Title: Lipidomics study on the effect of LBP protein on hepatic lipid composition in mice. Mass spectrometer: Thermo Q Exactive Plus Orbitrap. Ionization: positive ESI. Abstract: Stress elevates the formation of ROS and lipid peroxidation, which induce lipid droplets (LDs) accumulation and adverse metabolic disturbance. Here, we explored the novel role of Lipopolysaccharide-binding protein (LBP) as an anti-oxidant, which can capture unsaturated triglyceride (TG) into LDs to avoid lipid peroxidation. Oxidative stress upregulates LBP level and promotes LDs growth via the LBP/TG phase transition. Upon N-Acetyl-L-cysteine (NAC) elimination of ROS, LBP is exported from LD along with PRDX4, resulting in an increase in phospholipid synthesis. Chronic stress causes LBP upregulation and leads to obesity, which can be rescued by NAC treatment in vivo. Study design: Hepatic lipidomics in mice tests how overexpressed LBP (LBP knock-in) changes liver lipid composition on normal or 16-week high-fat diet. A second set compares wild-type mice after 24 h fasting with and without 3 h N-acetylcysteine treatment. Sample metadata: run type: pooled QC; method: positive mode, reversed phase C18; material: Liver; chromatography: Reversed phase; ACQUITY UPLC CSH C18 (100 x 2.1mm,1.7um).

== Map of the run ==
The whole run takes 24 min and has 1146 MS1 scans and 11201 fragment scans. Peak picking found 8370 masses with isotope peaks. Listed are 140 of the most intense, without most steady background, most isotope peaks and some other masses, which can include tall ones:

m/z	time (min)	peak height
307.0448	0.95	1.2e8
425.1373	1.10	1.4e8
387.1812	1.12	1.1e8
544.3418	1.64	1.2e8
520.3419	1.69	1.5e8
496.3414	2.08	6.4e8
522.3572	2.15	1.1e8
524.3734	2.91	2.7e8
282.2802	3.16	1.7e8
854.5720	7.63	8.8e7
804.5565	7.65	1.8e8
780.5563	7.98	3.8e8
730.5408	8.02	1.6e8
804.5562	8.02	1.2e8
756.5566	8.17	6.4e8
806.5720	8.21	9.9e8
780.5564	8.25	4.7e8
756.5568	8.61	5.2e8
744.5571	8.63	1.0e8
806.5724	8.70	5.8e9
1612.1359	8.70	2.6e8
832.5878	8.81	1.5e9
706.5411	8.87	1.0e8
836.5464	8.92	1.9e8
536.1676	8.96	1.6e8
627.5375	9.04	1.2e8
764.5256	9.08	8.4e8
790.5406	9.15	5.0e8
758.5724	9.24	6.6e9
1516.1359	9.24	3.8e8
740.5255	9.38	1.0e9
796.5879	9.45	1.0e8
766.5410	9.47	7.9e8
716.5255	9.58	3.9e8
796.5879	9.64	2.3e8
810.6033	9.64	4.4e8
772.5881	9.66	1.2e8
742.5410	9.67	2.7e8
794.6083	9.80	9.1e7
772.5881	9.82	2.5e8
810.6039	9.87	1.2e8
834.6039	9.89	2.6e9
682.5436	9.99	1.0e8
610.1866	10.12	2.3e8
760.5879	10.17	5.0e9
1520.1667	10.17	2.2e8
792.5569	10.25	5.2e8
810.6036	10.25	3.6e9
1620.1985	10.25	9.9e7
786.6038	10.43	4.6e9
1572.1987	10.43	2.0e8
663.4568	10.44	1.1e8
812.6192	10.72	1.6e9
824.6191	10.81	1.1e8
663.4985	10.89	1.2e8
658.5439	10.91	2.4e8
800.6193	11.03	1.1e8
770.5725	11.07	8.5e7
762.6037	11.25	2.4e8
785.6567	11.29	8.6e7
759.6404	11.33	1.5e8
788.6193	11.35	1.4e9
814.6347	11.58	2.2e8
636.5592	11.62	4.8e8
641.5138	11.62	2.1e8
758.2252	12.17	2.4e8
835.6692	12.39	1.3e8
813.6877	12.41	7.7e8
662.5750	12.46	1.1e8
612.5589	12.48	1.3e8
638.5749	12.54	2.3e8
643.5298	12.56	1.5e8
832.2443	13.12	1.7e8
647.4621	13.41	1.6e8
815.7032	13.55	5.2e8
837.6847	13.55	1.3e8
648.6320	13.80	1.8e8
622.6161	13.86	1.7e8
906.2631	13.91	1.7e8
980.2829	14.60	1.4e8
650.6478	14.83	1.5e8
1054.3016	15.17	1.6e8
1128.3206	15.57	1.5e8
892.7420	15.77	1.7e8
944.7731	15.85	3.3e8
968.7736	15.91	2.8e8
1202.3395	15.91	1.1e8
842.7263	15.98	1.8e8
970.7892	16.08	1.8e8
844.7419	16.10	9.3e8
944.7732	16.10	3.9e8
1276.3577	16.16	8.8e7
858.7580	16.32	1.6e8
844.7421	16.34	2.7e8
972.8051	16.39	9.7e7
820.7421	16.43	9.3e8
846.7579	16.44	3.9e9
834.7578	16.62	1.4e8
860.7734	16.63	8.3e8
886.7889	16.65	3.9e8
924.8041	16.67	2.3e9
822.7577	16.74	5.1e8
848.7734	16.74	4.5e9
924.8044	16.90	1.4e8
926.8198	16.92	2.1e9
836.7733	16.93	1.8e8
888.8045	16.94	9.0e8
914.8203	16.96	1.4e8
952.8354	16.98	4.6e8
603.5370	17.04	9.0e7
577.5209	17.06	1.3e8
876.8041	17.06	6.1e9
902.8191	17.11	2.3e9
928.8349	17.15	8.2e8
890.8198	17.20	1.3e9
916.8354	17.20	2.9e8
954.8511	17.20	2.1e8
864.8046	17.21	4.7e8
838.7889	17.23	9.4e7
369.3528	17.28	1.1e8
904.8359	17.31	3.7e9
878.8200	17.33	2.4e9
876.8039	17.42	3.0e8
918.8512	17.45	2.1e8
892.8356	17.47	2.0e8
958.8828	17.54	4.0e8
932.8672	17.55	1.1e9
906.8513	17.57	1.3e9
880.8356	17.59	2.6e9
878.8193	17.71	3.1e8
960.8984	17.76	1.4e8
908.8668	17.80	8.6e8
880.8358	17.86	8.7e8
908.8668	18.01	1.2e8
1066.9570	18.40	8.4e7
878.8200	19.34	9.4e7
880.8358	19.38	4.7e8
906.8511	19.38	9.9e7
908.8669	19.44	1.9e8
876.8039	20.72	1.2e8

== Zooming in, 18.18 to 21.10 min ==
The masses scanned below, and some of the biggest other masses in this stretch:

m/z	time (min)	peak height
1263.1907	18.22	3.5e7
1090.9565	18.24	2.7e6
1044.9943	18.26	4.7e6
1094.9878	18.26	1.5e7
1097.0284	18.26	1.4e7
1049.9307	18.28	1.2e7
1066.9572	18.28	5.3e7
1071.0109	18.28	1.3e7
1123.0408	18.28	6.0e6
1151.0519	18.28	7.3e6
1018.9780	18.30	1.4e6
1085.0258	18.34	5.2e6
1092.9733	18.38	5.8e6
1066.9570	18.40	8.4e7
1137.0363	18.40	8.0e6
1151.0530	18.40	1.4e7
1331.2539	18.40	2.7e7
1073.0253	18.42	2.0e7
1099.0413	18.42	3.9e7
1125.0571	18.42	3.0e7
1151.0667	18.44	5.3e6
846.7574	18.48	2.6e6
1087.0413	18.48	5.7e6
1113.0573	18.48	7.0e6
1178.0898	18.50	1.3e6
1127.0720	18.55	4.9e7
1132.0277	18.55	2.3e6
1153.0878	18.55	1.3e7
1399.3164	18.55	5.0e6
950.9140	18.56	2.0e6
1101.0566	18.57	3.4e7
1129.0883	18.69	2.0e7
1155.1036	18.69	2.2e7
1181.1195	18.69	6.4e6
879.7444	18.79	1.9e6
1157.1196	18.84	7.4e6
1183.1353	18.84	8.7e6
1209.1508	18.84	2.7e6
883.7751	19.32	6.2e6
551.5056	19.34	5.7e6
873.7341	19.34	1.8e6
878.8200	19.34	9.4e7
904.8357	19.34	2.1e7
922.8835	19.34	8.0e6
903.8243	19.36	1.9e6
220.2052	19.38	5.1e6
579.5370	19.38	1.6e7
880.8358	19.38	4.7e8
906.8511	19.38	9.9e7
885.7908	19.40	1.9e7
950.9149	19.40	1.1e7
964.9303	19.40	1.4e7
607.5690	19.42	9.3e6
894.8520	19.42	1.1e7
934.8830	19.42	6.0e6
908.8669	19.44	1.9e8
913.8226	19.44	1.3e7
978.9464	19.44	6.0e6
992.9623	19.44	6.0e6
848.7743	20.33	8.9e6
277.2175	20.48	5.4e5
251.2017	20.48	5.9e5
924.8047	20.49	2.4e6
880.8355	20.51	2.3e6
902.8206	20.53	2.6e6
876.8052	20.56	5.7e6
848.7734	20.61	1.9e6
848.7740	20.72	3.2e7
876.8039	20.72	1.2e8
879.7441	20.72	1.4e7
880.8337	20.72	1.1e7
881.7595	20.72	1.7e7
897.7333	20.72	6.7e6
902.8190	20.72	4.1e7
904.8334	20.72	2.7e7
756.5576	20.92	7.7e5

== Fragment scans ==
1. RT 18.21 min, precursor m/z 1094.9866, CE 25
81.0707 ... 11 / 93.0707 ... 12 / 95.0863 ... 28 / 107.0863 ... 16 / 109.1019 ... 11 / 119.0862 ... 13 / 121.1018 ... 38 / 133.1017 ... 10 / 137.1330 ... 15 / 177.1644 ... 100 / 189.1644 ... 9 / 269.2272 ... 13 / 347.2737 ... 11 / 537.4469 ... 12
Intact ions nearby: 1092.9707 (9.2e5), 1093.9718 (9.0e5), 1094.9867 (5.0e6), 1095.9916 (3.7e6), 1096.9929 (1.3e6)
Fragments with one fitting formula: 137.1330 C10H17+, 133.1017 C10H13+, 121.1018 C9H13+, 119.0862 C9H11+, 109.1019 C8H13+, 107.0863 C8H11+, 95.0863 C7H11+, 93.0707 C7H9+, 81.0707 C6H9+.

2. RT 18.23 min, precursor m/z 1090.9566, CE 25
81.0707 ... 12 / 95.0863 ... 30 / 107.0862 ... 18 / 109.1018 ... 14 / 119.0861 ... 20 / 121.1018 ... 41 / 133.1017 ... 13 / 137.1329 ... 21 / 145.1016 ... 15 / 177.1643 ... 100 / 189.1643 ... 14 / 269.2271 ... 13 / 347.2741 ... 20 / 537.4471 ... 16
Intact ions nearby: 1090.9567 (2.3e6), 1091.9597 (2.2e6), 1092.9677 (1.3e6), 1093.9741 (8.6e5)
Fragments with one fitting formula: 145.1016 C11H13+, 137.1329 C10H17+, 133.1017 C10H13+, 121.1018 C9H13+, 119.0861 C9H11+, 109.1018 C8H13+, 107.0862 C8H11+, 95.0863 C7H11+, 81.0707 C6H9+.

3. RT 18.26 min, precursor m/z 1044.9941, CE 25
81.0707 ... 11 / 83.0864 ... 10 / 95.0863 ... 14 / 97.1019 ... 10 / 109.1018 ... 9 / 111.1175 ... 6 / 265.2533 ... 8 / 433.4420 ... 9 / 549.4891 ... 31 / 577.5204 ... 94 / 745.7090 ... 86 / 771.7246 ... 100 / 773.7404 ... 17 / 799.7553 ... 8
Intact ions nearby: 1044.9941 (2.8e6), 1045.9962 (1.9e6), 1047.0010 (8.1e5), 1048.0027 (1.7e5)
The ion is C67H130NO6+. A better scan would help confirm this.

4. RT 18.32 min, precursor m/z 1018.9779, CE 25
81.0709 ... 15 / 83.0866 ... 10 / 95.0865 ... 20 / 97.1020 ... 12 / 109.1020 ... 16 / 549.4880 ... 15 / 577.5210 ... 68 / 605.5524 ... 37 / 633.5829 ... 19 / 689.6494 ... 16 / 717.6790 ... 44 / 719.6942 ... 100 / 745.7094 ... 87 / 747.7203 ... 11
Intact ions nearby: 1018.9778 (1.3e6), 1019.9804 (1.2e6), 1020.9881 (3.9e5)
Level 3: TG 62:1 | C65H124O6 | [M+NH4]+. Only the total of carbons and double bonds is known.
Annotated peaks:
- 719.6942: C47H91O4+
- 717.6790: C47H89O4+
- 689.6494: C45H85O4+
- 109.1020: C8H13+
- 97.1020: C7H13+
- 95.0865: C7H11+
- 83.0866: C6H11+
- 81.0709: C6H9+

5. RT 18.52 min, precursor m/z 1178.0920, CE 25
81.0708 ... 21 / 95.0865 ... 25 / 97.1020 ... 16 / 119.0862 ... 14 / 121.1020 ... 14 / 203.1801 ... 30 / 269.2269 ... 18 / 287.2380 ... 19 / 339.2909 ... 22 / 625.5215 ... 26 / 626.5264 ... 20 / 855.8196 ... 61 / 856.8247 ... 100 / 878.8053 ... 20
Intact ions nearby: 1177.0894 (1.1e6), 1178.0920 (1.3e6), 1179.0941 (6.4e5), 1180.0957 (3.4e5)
The ion is C77H142NO6+. What was isolated is the M+1 isotope of that ion. (p = 0.91)

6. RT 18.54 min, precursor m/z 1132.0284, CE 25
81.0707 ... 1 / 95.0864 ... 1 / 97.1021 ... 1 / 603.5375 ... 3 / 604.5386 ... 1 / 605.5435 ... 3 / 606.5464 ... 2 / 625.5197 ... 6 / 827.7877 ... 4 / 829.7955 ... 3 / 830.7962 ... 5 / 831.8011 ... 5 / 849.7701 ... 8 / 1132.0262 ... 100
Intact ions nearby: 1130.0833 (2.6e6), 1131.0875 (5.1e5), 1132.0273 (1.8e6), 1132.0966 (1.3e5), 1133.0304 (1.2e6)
Tentative composition C73H136NaO6+.
Annotated peaks:
- 1132.0262: C73H136NaO6+ precursor
- 849.7701: C55H102NaO4+
- 827.7877: C53H104NaO4+
- 625.5197: C39H70NaO4+
- 97.1021: C7H13+
- 95.0864: C7H11+
- 81.0707: C6H9+

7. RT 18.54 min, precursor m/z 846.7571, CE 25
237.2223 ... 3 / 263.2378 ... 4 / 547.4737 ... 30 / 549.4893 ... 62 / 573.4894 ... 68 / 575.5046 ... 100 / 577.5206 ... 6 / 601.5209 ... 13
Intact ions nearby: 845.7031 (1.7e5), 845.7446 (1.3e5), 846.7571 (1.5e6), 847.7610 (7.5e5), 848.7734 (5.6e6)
The ion is C53H100NO6+. A better scan would help confirm this.

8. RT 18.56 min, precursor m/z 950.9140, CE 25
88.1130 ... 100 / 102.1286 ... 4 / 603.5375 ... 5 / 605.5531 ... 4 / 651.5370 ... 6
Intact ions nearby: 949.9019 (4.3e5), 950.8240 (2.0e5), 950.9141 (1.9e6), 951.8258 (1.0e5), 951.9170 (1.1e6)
The ion is C60H120NO6+. (p = 0.91)

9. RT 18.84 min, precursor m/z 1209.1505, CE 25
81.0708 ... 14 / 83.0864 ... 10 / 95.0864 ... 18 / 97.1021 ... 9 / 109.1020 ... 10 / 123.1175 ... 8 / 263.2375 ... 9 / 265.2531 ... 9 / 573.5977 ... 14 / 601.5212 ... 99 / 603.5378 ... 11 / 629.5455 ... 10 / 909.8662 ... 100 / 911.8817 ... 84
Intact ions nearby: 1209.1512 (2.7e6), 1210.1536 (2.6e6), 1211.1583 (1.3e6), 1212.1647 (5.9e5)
Fragments with one fitting formula: 123.1175 C9H15+, 109.1020 C8H13+, 97.1021 C7H13+, 95.0864 C7H11+, 83.0864 C6H11+, 81.0708 C6H9+.

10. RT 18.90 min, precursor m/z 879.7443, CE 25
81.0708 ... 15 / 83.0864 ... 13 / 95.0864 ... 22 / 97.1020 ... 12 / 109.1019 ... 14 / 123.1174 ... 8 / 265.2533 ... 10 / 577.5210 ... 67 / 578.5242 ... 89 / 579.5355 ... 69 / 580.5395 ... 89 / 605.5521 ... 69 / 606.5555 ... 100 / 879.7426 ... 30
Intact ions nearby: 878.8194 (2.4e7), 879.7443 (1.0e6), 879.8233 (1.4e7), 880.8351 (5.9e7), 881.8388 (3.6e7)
Fragments with one fitting formula: 123.1174 C9H15+, 109.1019 C8H13+, 97.1020 C7H13+, 95.0864 C7H11+, 83.0864 C6H11+, 81.0708 C6H9+. The spectrum may be mixed.

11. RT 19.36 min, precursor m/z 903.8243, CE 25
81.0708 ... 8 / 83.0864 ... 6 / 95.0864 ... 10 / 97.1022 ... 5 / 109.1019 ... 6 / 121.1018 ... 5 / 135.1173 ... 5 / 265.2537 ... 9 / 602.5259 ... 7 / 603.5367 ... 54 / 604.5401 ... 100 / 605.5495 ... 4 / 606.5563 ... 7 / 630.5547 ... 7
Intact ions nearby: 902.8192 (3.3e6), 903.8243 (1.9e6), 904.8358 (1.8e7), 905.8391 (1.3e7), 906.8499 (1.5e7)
The ion is C57H108NO6+. What was isolated is the M+1 isotope of that ion.

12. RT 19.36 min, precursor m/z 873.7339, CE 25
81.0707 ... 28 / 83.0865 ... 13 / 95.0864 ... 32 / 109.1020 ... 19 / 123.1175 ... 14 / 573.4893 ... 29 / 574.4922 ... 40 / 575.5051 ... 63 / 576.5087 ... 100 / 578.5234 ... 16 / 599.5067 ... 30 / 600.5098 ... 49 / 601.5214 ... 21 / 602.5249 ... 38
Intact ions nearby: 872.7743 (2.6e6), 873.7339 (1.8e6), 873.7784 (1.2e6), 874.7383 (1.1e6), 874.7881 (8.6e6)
Fragments with one fitting formula: 123.1175 C9H15+, 109.1020 C8H13+, 95.0864 C7H11+, 83.0865 C6H11+, 81.0707 C6H9+.

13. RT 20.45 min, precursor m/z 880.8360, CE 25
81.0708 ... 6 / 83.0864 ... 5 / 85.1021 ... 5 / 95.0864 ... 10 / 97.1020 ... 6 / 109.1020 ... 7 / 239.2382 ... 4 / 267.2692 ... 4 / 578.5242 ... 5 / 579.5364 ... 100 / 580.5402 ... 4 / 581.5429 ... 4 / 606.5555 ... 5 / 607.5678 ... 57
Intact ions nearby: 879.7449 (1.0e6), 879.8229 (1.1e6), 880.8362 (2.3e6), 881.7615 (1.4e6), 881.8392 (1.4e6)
Level 3: TG 52:0 | C55H106O6 | [M+NH4]+.
Annotated peaks:
- 267.2692: C18H35O+
- 239.2382: C16H31O+
- 109.1020: C8H13+
- 97.1020: C7H13+
- 95.0864: C7H11+
- 85.1021: C6H13+
- 83.0864: C6H11+
- 81.0708: C6H9+

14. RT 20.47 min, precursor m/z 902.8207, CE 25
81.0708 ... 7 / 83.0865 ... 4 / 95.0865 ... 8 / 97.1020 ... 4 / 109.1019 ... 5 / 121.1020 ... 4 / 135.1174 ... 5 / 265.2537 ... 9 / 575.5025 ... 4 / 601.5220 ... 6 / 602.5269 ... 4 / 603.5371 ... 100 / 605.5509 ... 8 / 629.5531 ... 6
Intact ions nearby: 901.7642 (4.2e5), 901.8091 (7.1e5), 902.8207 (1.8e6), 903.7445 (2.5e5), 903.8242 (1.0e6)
[M+NH4]+ of TG 54:3, C57H104O6 (rule-based lipid annotation).
Annotated peaks:
- 629.5531: C41H73O4+
- 603.5371: C39H71O4+
- 601.5220: C39H69O4+
- 265.2537: C18H33O+
- 135.1174: C10H15+
- 109.1019: C8H13+
- 97.1020: C7H13+
- 95.0865: C7H11+
- 83.0865: C6H11+
- 81.0708: C6H9+

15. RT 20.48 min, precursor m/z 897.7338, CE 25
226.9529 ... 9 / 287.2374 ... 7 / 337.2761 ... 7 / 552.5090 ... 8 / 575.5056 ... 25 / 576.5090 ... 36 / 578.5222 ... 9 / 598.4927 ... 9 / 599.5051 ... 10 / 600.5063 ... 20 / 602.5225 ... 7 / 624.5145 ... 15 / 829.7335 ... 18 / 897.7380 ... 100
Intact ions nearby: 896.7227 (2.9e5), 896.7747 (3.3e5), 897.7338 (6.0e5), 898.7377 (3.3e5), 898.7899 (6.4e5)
Tentative composition C55H102KO6+.
Annotated peaks:
- 897.7380: C55H102KO6+ precursor
- 829.7335: C53H97O6+ loss of C2H5K
- 602.5225: C41H71K+•
- 578.5222: C39H71K+•
- 576.5090: C39H69K+•
- 575.5056: C37H67O4+
- 337.2761: C21H37O3+

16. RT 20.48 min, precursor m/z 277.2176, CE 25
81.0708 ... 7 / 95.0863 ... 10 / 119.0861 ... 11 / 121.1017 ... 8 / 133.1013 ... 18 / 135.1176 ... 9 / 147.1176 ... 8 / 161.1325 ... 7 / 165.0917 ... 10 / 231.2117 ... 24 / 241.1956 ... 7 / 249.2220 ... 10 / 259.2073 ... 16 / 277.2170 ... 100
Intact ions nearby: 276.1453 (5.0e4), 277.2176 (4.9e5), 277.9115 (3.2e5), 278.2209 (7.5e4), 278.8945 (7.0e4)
The ion is C18H29O2+. Possibly formed in the source. (p = 1.00).
Annotated peaks:
- 277.2170: C18H29O2+ precursor
- 259.2073: C18H27O+ loss of H2O
- 231.2117: C17H27+ loss of CH2O2
- 165.0917: C10H13O2+ loss of C8H16
- 147.1176: C11H15+ loss of C7H14O2
- 135.1176: C10H15+ loss of C8H14O2
- 133.1013: C10H13+ loss of C8H16O2
- 121.1017: C9H13+ loss of C9H16O2
- 119.0861: C9H11+ loss of C9H18O2
- 95.0863: C7H11+ loss of C11H18O2
- 81.0708: C6H9+ loss of C12H20O2

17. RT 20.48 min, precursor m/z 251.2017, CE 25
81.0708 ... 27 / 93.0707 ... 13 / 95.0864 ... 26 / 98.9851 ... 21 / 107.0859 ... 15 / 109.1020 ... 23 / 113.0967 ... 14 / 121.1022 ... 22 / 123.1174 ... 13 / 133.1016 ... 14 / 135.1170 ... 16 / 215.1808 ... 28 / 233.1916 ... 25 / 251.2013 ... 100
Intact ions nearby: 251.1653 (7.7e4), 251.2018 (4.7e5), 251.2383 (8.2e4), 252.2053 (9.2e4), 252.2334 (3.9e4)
The ion is C16H27O2+. (p = 1.00).
Annotated peaks:
- 251.2013: C16H27O2+ precursor
- 233.1916: C16H25O+ loss of H2O
- 215.1808: C16H23+ loss of 2 H2O
- 135.1170: C10H15+ loss of C6H12O2
- 133.1016: C10H13+ loss of C6H14O2
- 123.1174: C9H15+ loss of C7H12O2
- 121.1022: C9H13+ loss of C7H14O2
- 113.0967: C7H13O+ loss of C9H14O
- 109.1020: C8H13+ loss of C8H14O2
- 107.0859: C8H11+ loss of C8H16O2
- 95.0864: C7H11+ loss of C9H16O2
- 93.0707: C7H9+ loss of C9H18O2
- 81.0708: C6H9+ loss of C10H18O2

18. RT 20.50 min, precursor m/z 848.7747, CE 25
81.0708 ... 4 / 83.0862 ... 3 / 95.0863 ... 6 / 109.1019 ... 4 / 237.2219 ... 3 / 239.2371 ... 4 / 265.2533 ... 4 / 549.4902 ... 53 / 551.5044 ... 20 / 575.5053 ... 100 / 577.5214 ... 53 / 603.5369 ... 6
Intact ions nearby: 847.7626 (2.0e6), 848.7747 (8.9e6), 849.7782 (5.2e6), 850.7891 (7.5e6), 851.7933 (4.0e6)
[M+NH4]+ of TG 50:2, C53H98O6 (rule-based lipid annotation).
Annotated peaks:
- 603.5369: C39H71O4+
- 577.5214: C37H69O4+
- 549.4902: C35H65O4+
- 95.0863: C7H11+
- 81.0708: C6H9+

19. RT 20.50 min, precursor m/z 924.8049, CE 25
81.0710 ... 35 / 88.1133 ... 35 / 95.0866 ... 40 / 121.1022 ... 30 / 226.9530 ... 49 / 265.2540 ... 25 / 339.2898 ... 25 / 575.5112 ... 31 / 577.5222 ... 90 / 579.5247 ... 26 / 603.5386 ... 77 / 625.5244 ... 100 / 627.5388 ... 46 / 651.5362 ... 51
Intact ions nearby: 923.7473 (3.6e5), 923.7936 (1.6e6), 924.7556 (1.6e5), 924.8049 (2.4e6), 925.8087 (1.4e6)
The ion is C59H106NO6+. (p = 0.98). Class: Glycerolipids.
Annotated peaks:
- 627.5388: C41H71O4+
- 625.5244: C41H69O4+
- 603.5386: C39H71O4+
- 577.5222: C37H69O4+
- 575.5112: C40H65NO+•
- 265.2540: C18H33O+
- 121.1022: C9H13+
- 95.0866: C7H11+
- 81.0710: C6H9+

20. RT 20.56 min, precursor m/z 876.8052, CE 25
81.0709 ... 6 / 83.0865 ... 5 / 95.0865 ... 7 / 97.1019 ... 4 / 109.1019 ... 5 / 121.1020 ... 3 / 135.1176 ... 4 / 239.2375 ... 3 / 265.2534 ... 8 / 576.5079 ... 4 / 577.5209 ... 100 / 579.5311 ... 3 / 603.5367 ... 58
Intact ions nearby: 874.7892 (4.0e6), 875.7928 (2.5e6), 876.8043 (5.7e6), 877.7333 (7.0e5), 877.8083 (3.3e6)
Lipid: TG 52:2 (C55H102O6, [M+NH4]+). Sum composition; the individual chains are not resolved.
Annotated peaks:
- 109.1019: C8H13+
- 95.0865: C7H11+
- 83.0865: C6H11+
- 81.0709: C6H9+

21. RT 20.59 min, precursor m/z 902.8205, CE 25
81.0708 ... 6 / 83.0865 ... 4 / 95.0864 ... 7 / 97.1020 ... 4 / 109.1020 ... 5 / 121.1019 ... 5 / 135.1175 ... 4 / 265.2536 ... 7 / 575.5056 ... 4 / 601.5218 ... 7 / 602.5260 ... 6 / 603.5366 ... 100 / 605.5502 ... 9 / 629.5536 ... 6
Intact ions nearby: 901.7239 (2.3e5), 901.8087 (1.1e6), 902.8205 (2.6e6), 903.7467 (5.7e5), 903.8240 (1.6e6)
Level 3: TG 54:3 | C57H104O6 | [M+NH4]+.
Annotated peaks:
- 629.5536: C41H73O4+
- 601.5218: C39H69O4+
- 265.2536: C18H33O+
- 135.1175: C10H15+
- 121.1019: C9H13+
- 109.1020: C8H13+
- 95.0864: C7H11+
- 83.0865: C6H11+
- 81.0708: C6H9+

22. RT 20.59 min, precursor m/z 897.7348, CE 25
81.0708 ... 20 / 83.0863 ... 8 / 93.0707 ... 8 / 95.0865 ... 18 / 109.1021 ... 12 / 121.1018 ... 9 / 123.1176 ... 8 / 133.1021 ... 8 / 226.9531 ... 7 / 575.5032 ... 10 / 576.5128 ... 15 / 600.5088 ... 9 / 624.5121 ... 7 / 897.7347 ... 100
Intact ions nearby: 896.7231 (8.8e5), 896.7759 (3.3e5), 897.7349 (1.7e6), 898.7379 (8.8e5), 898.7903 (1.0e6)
Tentative composition C55H102KO6+.
Annotated peaks:
- 897.7347: C55H102KO6+ precursor
- 133.1021: C10H13+
- 123.1176: C9H15+
- 121.1018: C9H13+
- 109.1021: C8H13+
- 95.0865: C7H11+
- 93.0707: C7H9+
- 83.0863: C6H11+
- 81.0708: C6H9+

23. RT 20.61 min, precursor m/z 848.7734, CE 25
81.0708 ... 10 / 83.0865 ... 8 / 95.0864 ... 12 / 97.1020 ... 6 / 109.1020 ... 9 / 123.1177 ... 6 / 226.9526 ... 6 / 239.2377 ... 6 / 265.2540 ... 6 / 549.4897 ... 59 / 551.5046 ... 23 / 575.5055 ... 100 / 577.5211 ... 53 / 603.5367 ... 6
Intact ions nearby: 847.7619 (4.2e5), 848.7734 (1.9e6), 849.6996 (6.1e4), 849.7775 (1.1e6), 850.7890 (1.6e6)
Lipid: TG 50:2 (C53H98O6, [M+NH4]+). Only the total of carbons and double bonds is known.
Annotated peaks:
- 577.5211: C37H69O4+
- 575.5055: C37H67O4+
- 549.4897: C35H65O4+
- 265.2540: C18H33O+
- 123.1177: C9H15+
- 109.1020: C8H13+
- 97.1020: C7H13+
- 95.0864: C7H11+
- 83.0865: C6H11+
- 81.0708: C6H9+

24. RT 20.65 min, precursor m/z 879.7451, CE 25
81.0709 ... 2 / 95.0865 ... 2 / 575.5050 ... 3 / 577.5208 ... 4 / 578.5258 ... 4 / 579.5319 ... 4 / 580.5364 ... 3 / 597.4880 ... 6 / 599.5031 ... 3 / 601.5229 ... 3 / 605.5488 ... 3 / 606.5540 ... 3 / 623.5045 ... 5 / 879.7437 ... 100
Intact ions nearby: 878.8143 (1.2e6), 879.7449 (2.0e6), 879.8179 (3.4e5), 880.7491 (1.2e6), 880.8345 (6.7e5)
Ion C55H100NaO6+, likely [M+Na]+ of C55H100O6; structure open. (p = 0.97). Class: Glycerolipids.
Annotated peaks:
- 879.7437: C55H100NaO6+ precursor
- 623.5045: C39H68NaO4+
- 597.4880: C37H66NaO4+
- 577.5208: C35H70NaO4+
- 575.5050: C35H68NaO4+
- 95.0865: C7H11+
- 81.0709: C6H9+

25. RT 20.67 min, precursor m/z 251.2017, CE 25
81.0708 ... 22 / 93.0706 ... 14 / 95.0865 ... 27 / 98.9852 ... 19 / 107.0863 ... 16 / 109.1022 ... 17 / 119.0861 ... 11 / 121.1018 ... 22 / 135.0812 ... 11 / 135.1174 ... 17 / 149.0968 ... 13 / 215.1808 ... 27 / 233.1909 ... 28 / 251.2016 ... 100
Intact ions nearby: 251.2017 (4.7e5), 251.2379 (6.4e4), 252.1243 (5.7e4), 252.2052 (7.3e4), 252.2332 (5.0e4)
The ion is C16H27O2+. (p = 1.00).
Annotated peaks:
- 251.2016: C16H27O2+ precursor
- 233.1909: C16H25O+ loss of H2O
- 215.1808: C16H23+ loss of 2 H2O
- 149.0968: C10H13O+ loss of C6H14O
- 135.1174: C10H15+ loss of C6H12O2
- 135.0812: C9H11O+ loss of C7H16O
- 121.1018: C9H13+ loss of C7H14O2
- 119.0861: C9H11+ loss of C7H16O2
- 109.1022: C8H13+ loss of C8H14O2
- 107.0863: C8H11+ loss of C8H16O2
- 95.0865: C7H11+ loss of C9H16O2
- 93.0706: C7H9+ loss of C9H18O2
- 81.0708: C6H9+ loss of C10H18O2

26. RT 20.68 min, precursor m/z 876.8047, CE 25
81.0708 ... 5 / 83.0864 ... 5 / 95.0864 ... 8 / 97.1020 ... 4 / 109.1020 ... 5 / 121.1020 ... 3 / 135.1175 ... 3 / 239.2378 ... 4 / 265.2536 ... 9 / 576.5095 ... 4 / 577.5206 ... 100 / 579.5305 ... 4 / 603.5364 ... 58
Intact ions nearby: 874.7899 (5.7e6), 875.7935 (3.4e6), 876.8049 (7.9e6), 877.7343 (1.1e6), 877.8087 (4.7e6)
Elutes with scan 15, and the two masses fit one molecule, C55H102O6, as [M+K]+ there and [M+NH4]+ here. Level 3: TG 52:2 | C55H102O6 | [M+NH4]+.
Annotated peaks:
- 265.2536: C18H33O+
- 109.1020: C8H13+
- 97.1020: C7H13+
- 95.0864: C7H11+
- 83.0864: C6H11+
- 81.0708: C6H9+

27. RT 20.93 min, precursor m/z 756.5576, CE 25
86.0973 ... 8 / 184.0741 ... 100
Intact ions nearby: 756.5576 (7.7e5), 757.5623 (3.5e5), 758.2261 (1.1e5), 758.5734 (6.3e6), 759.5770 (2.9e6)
Level 3: PC 34:3 | C42H78NO8P | [M+H]+. Only the total of carbons and double bonds is known.
Annotated peaks:
- 184.0741: C5H15NO4P+
- 86.0973: C5H12N+

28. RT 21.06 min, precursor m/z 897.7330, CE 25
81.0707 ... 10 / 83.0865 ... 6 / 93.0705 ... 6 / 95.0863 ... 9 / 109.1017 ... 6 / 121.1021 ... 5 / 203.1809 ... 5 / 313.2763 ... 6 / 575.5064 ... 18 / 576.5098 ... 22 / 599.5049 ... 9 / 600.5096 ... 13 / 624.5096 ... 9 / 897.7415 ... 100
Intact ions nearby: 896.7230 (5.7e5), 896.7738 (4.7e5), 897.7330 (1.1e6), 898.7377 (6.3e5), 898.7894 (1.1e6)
This mass peaks at the same time as that of scan 26, and the two masses fit one molecule, C55H102O6, as [M+NH4]+ there and [M+K]+ here. That would make the ion C55H102KO6+.
Annotated peaks:
- 897.7415: C55H102KO6+ precursor
- 576.5098: C39H69K+•
- 575.5064: C37H67O4+
- 313.2763: C19H37O3+
- 203.1809: C15H23+
- 121.1021: C9H13+
- 109.1017: C8H13+
- 95.0863: C7H11+
- 93.0705: C7H9+
- 83.0865: C6H11+
- 81.0707: C6H9+

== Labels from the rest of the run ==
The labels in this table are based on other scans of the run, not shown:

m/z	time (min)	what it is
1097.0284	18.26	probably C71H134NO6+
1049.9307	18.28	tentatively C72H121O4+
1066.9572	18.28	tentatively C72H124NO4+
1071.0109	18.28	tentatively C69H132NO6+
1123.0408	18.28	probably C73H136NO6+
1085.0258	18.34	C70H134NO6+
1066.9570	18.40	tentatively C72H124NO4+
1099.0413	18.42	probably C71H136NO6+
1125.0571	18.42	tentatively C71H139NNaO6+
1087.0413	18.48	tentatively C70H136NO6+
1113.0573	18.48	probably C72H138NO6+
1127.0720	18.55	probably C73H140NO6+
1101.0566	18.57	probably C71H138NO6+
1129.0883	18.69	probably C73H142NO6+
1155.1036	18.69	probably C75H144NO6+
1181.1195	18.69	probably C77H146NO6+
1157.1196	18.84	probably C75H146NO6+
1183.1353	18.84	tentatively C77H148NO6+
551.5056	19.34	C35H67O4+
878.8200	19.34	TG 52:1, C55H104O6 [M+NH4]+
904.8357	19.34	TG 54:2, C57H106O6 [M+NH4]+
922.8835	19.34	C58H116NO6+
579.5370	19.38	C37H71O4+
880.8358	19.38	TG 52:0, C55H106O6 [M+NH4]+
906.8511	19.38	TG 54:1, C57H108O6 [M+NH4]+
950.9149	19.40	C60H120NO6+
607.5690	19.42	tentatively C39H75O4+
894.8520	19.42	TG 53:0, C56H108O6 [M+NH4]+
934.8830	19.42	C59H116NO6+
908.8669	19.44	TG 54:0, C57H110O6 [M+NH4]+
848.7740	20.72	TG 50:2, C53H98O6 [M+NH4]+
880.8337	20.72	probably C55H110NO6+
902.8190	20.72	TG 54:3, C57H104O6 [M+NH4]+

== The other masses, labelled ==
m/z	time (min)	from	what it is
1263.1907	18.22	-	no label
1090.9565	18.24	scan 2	no label
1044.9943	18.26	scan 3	probably C67H130NO6+
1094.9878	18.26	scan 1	no label
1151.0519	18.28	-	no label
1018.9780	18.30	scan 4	TG 62:1, C65H124O6 [M+NH4]+
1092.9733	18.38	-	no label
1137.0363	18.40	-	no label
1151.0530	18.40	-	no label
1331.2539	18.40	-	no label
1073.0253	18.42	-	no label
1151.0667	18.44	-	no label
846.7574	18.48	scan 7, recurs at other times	probably C53H100NO6+ (perhaps background, or a peak's tail)
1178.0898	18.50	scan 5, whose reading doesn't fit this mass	no label
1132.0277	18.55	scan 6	tentatively C73H136NaO6+
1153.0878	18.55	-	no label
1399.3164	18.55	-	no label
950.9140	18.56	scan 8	C60H120NO6+
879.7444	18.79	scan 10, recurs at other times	no label (perhaps background, or a peak's tail)
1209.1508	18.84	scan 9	no label
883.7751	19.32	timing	probably [M+Na]+ of the molecule that gives 878.8200 (TG 52:1)
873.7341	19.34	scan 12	no label
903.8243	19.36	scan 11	perhaps an isotope peak of C57H108NO6+
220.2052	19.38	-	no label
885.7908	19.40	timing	probably [M+Na]+ of the molecule that gives 880.8358 (TG 52:0)
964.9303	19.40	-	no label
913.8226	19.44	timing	probably [M+Na]+ of the molecule that gives 908.8669 (TG 54:0)
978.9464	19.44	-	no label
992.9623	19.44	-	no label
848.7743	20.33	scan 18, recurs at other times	TG 50:2, C53H98O6 [M+NH4]+ (perhaps background, or a peak's tail)
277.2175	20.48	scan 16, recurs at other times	C18H29O2+ (perhaps background, or a peak's tail)
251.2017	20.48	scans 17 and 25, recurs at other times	C16H27O2+ (perhaps background, or a peak's tail)
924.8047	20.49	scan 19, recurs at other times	C59H106NO6+ (perhaps background, or a peak's tail)
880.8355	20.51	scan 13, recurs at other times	TG 52:0, C55H106O6 [M+NH4]+ (perhaps background, or a peak's tail)
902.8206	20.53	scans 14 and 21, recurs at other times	TG 54:3, C57H104O6 [M+NH4]+ (perhaps background, or a peak's tail)
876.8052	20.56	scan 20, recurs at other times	TG 52:2, C55H102O6 [M+NH4]+ (perhaps background, or a peak's tail)
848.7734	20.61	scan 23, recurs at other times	TG 50:2, C53H98O6 [M+NH4]+ (perhaps background, or a peak's tail)
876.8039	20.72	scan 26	TG 52:2, C55H102O6 [M+NH4]+
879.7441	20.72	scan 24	probably C55H100O6 [M+Na]+
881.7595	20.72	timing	probably [M+Na]+ of the molecule that gives 876.8039 (TG 52:2)
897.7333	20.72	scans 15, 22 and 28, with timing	probably [M+K]+ of the molecule that gives 876.8039 (TG 52:2)
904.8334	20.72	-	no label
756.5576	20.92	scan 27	PC 34:3, C42H78NO8P [M+H]+

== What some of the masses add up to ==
- At 19.34 min, 2 masses probably come from one molecule, TG 52:1 (C55H104O6): 878.8200 [M+NH4]+ and 883.7751 [M+Na]+.
- At 19.38 min, 2 masses probably come from one molecule, TG 52:0 (C55H106O6): 880.8358 [M+NH4]+ and 885.7908 [M+Na]+.
- At 19.44 min, 2 masses probably come from one molecule, TG 54:0 (C57H110O6): 908.8669 [M+NH4]+ and 913.8226 [M+Na]+.
- At 20.72 min, 3 masses probably come from one molecule, TG 52:2 (C55H102O6): 876.8039 [M+NH4]+, 881.7595 [M+Na]+ and 897.7333 [M+K]+.